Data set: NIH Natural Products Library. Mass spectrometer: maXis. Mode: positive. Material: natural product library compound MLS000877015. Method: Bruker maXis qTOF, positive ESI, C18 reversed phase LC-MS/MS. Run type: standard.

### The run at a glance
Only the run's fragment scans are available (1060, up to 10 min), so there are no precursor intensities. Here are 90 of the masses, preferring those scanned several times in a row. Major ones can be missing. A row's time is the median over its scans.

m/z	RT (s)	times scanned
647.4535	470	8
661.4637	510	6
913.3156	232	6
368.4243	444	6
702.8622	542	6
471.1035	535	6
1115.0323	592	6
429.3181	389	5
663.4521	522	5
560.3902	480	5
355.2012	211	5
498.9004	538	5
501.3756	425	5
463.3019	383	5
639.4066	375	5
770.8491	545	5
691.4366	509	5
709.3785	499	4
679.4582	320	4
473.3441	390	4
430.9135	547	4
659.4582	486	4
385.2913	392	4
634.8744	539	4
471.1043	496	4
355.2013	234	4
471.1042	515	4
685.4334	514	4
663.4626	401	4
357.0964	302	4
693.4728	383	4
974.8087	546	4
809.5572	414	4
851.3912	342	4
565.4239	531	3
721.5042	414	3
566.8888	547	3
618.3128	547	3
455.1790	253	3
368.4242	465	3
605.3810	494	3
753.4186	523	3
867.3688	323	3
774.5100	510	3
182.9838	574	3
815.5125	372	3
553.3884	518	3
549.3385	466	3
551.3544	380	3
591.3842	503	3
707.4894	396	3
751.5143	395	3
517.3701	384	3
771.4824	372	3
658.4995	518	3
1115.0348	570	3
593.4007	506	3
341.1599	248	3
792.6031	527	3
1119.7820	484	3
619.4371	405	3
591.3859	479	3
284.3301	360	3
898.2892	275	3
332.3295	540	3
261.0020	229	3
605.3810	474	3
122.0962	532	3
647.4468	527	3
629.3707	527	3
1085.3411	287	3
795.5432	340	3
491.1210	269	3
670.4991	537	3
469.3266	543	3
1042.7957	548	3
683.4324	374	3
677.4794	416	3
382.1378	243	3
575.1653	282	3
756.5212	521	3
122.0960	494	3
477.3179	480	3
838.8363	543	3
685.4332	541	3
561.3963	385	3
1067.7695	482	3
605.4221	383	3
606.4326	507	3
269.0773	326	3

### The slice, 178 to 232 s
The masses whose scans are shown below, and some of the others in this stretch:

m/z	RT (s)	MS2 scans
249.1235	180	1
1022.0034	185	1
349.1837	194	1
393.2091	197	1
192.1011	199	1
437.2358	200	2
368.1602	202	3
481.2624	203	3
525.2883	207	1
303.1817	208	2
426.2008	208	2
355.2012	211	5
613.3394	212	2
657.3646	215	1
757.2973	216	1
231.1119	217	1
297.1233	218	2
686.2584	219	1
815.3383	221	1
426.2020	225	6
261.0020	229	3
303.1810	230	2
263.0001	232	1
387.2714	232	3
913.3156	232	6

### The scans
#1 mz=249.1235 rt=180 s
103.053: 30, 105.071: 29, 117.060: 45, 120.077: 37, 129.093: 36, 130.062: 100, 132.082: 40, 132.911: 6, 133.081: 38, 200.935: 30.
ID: Likely formula C13H16N2O3 ([M+H]+, ion C13H17N2O3+).
Peaks: 132.082 C9H10N+; 129.093 C7H13O2+; 105.071 C8H9+; 103.053 C8H7+
Structure candidates for C13H16N2O3 [M+H]+, most likely first: 26% CC(NC(=O)C1Cc2ccccc2CN1)C(=O)O; 14% O=C(O)CCNC(=O)C1Cc2ccccc2CN1; 60% something else

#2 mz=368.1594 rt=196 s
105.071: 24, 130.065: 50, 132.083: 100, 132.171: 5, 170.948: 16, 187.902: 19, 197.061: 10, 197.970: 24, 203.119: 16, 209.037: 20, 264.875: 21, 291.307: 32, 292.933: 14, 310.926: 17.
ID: Likely CC(NC(=O)C1Cc2ccccc2CN1)C(=O)Nc1ccc2c(c1)OCO2 or a close isomer (C20H21N3O4, [M+H]+). Likely class: Carboxylic acids and derivatives.
Peaks: 203.119 C12H15N2O+; 197.061 C13H9O2+; 132.083 C9H10N+; 130.065 C9H8N+; 105.071 C8H9+

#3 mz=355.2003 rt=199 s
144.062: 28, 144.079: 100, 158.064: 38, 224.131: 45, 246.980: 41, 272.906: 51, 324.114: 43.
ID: Best ion formula, uncertain: C21H27N2O3+. Much of the strong signal is not assigned to this ion.

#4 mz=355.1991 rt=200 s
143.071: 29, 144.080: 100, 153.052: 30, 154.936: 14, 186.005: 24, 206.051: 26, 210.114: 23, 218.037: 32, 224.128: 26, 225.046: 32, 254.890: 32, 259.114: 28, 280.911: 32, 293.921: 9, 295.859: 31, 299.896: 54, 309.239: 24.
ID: Best ion formula, uncertain: C21H27N2O3+. A better scan would help confirm this. Much of the strong signal is not assigned to this ion.

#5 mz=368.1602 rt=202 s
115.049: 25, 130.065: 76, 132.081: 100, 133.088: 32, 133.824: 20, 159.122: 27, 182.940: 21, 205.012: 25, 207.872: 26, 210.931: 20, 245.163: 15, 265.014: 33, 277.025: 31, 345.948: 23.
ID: Likely CC(NC(=O)C1Cc2ccccc2CN1)C(=O)Nc1ccc2c(c1)OCO2 or a close isomer (C20H21N3O4, [M+H]+). Likely class: Carboxylic acids and derivatives.
Peaks: 132.081 C9H10N+; 130.065 C9H8N+; 115.049 C4H7N2O2+

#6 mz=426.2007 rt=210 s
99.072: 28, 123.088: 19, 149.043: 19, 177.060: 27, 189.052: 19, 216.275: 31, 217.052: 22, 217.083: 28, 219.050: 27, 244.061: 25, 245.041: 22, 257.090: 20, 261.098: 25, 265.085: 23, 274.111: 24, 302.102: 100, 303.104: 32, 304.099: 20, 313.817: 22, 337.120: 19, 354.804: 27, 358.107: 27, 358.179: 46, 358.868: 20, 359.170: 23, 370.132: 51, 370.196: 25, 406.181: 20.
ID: Likely formula C23H27N3O5 ([M+H]+, ion C23H28N3O5+).
Peaks: 358.179 C19H24N3O4+; 337.120 C19H17N2O4+; 302.102 C16H16NO5+; 257.090 C14H13N2O3+; 244.061 C13H10NO4+; 217.083 C8H13N2O5+; 217.052 C12H9O4+; 189.052 C6H9N2O5+
Structure candidates for C23H27N3O5 [M+H]+, most likely first: 12% Cc1cc(=O)oc2c3c(cc(OCC(=O)NCCCn4ccnc4)c12)OC(C)(C)CC3; 88% something else

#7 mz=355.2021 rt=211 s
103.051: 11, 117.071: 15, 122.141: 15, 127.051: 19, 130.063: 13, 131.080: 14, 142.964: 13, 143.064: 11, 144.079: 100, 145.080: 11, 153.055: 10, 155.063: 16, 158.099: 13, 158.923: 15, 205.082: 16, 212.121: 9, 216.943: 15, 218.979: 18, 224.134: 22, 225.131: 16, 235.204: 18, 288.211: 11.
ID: Ion formula C21H27N2O3+; adduct and structure open.

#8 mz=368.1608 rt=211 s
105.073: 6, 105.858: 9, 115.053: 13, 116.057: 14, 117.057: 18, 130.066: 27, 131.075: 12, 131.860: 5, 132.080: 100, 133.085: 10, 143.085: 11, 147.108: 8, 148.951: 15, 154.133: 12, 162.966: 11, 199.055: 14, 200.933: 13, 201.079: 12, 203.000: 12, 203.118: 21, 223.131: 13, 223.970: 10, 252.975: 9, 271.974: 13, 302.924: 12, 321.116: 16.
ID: Likely CC(NC(=O)C1Cc2ccccc2CN1)C(=O)Nc1ccc2c(c1)OCO2 or a close isomer (C20H21N3O4, [M+H]+). Likely class: Carboxylic acids and derivatives.
Peaks: 203.118 C12H15N2O+; 154.133 C8H16N3+; 143.085 C11H11+; 132.080 C9H10N+; 130.066 C9H8N+; 115.053 C9H7+

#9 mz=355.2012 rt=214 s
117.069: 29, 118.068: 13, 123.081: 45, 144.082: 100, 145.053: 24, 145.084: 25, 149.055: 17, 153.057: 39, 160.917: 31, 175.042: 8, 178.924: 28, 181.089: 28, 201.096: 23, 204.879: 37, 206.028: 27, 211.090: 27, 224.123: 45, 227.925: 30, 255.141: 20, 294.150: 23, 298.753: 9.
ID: Ion formula C21H27N2O3+; adduct and structure open.
Peaks: 294.150 C19H20NO2+; 255.141 C17H19O2+; 144.082 C10H10N+; 123.081 C8H11O+; 117.069 C9H9+

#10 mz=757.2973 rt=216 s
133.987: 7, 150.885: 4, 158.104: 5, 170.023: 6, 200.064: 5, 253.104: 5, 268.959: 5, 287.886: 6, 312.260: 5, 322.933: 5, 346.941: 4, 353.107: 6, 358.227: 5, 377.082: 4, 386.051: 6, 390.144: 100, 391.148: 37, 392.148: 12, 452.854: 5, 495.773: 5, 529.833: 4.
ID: Tentatively CC(NC(=O)C1Cc2ccccc2CN1)C(=O)Nc1ccc2c(c1)OCO2 or a related isomer (C20H21N3O4, [2M+Na]+). Likely class: Carboxylic acids and derivatives. This ion alone may not settle the call.
Peaks: 158.104 C5H12N5O+

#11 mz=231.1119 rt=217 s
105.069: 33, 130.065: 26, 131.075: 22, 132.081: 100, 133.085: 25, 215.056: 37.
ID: Best ion formula, uncertain: C13H15N2O2+.
Peaks: 132.081 C9H10N+; 130.065 C9H8N+; 105.069 C8H9+

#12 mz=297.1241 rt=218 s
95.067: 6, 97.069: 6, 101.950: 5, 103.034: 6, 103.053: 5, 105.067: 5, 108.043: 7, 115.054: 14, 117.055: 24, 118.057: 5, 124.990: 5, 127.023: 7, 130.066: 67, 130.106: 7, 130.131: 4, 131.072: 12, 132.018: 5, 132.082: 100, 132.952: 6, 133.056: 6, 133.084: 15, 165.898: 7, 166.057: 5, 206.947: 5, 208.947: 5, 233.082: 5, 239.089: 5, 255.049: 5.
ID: Likely formula C17H16N2O3 ([M+H]+, ion C17H17N2O3+). Likely class: Carboxylic acids and derivatives.
Peaks: 132.082 C9H10N+; 131.072 C6H11O3+; 130.066 C9H8N+; 117.055 C5H9O3+; 115.054 C9H7+; 108.043 C6H6NO+; 105.067 C3H9N2O2+; 103.053 C8H7+
Structure candidates for C17H16N2O3 [M+H]+, most likely first: 44% O=C(Nc1ccc2c(c1)OCO2)C1Cc2ccccc2CN1; 4% O=C(Nc1ccc2c(c1)OCO2)C1CCc2ccccc2N1; 3% O=C(O)c1ccc(NC(=O)C2Cc3ccccc3CN2)cc1; 49% something else

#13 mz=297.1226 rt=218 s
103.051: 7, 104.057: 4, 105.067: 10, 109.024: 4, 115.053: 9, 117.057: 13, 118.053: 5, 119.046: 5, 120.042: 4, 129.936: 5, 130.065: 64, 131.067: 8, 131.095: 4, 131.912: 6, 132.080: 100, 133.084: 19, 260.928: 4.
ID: [M+H]+ of C17H16N2O3, probably O=C(Nc1ccc2c(c1)OCO2)C1Cc2ccccc2CN1.
Peaks: 132.080 C9H10N+; 130.065 C9H8N+; 119.046 C3H7N2O3+; 115.053 C9H7+; 105.067 C3H9N2O2+; 103.051 C3H7N2O2+
Structure candidates for C17H16N2O3 [M+H]+, most likely first: 70% O=C(Nc1ccc2c(c1)OCO2)C1Cc2ccccc2CN1; 30% something else

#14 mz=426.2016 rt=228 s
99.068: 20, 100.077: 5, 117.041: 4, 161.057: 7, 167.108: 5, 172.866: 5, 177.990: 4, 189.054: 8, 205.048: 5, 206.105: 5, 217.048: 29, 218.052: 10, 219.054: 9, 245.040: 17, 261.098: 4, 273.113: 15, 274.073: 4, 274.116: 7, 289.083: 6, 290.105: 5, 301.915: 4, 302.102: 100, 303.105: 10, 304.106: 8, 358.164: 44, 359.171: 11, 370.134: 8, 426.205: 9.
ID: Tentative: 3-{3-[2-({4,8,8-trimethyl-2-oxo-9H,10H-pyrano[2,3-h]chromen-5-yl}oxy)acetamido]propyl}imidazol-1-ium (C23H27N3O5, [M+H]+), O(CC(=O)NCCCn1ccnc1)c1cc2c(c3oc(=O)cc(C)c13)CCC(C)(C)O2, or a close isomer. Class: Coumarins and derivatives.
Peaks: 426.205 C23H28N3O5+ precursor; 358.164 C20H24NO5+; 302.102 C16H16NO5+; 290.105 C15H16NO5+; 274.073 C14H12NO5+; 273.113 C16H17O4+; 189.054 C11H9O3+; 167.108 C10H15O2+; 161.057 C5H9N2O4+; 100.077 C5H10NO+

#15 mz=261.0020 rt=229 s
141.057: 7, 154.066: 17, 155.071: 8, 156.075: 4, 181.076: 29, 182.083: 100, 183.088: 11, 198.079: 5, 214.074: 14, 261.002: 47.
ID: Likely formula C12H9BrN2 ([M+H]+, ion C12H10BrN2+). Likely class: Harmala alkaloids.
Peaks: 261.002 C12H10BrN2+ precursor; 181.076 C12H9N2+; 154.066 C11H8N+
Structure candidates for C12H9BrN2 [M+H]+, most likely first: 36% 7-bromo-1-methyl-9H-pyrido[3,4-b]indole, Cc1nccc2c1[nH]c1cc(Br)ccc12; 13% 6-bromo-1-methyl-9H-pyrido[3,4-b]indole, Cc1nccc2c1[nH]c1ccc(Br)cc12; 51% something else

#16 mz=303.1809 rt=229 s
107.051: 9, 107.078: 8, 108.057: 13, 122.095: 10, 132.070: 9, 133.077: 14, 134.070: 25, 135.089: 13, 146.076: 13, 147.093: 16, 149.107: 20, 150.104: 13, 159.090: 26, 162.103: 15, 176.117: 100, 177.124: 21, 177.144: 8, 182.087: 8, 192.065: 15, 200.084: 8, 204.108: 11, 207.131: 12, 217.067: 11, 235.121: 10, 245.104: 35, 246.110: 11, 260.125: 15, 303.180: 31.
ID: Best ion formula, uncertain: C16H23N4O2+.
Peaks: 303.180 C16H23N4O2+ precursor; 245.104 C12H13N4O2+; 235.121 C11H15N4O2+; 176.117 C10H14N3+; 162.103 C9H12N3+; 159.090 C5H11N4O2+; 150.104 C8H12N3+; 149.107 C9H13N2+; 147.093 C9H11N2+; 134.070 C7H8N3+; 133.077 C8H9N2+; 122.095 C8H12N+; 108.057 C5H6N3+

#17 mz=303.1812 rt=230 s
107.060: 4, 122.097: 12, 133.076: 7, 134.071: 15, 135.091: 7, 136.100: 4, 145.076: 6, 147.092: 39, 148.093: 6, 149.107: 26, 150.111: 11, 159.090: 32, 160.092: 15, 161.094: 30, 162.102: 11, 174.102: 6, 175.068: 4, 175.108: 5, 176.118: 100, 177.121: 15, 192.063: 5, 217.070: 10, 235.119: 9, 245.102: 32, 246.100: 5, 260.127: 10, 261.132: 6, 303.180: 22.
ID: Ion formula C16H23N4O2+; adduct and structure open.
Peaks: 303.180 C16H23N4O2+ precursor; 245.102 C12H13N4O2+; 235.119 C11H15N4O2+; 217.070 C10H9N4O2+; 176.118 C10H14N3+; 174.102 C10H12N3+; 162.102 C9H12N3+; 159.090 C10H11N2+; 149.107 C9H13N2+; 147.092 C9H11N2+; 145.076 C9H9N2+; 135.091 C8H11N2+; 134.071 C7H8N3+; 133.076 C8H9N2+; 122.097 C8H12N+; 107.060 C6H7N2+

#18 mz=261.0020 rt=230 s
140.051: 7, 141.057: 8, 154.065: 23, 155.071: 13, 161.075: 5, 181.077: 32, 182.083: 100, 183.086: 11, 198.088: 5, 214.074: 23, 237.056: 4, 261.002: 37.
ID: Tentatively 6-bromo-1-methyl-9H-pyrido[3,4-b]indole, Cc1nccc2c1[nH]c1ccc(Br)cc12 or a related isomer (C12H9BrN2, [M+H]+). A better scan would help confirm this.
Peaks: 261.002 C12H10BrN2+ precursor; 181.077 C12H9N2+; 154.065 C11H8N+; 140.051 C10H6N+
Structure candidates for C12H9BrN2 [M+H]+, most likely first: 17% 6-bromo-1-methyl-9H-pyrido[3,4-b]indole, Cc1nccc2c1[nH]c1ccc(Br)cc12; 83% something else

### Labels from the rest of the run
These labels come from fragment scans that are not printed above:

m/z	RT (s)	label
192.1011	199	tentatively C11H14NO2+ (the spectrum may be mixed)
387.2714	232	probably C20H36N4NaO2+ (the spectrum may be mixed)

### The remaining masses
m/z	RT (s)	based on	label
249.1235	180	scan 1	probably C13H16N2O3 [M+H]+
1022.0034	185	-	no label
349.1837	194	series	probably an ethoxylated polymer, in a series with steps of C2H4O
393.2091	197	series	probably an ethoxylated polymer, in a series with steps of C2H4O
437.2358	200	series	probably an ethoxylated polymer, in a series with steps of C2H4O
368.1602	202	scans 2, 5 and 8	likely CC(NC(=O)C1Cc2ccccc2CN1)C(=O)Nc1ccc2c(c1)OCO2 or an isomer, C20H21N3O4 [M+H]+
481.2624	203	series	probably an ethoxylated polymer, in a series with steps of C2H4O
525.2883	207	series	probably an ethoxylated polymer, in a series with steps of C2H4O
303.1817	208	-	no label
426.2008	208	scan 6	probably C23H27N3O5 [M+H]+
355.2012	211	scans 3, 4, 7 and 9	tentatively C21H27N2O3+ (the spectrum may be mixed)
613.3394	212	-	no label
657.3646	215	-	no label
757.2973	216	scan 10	tentatively CC(NC(=O)C1Cc2ccccc2CN1)C(=O)Nc1ccc2c(c1)OCO2 or an isomer, C20H21N3O4 [2M+Na]+
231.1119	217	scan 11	tentatively C13H15N2O2+
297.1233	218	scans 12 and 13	likely O=C(Nc1ccc2c(c1)OCO2)C1Cc2ccccc2CN1, C17H16N2O3 [M+H]+
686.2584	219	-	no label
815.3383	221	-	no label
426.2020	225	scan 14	tentatively 3-{3-[2-({4,8,8-trimethyl-2-oxo-9H,10H-pyrano[2,3-h]chromen-5-yl}oxy)acetamido]propyl}imidazol-1-ium or an isomer, C23H27N3O5 [M+H]+
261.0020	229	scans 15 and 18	tentatively 6-bromo-1-methyl-9H-pyrido[3,4-b]indole or an isomer, C12H9BrN2 [M+H]+
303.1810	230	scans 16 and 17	tentatively C16H23N4O2+
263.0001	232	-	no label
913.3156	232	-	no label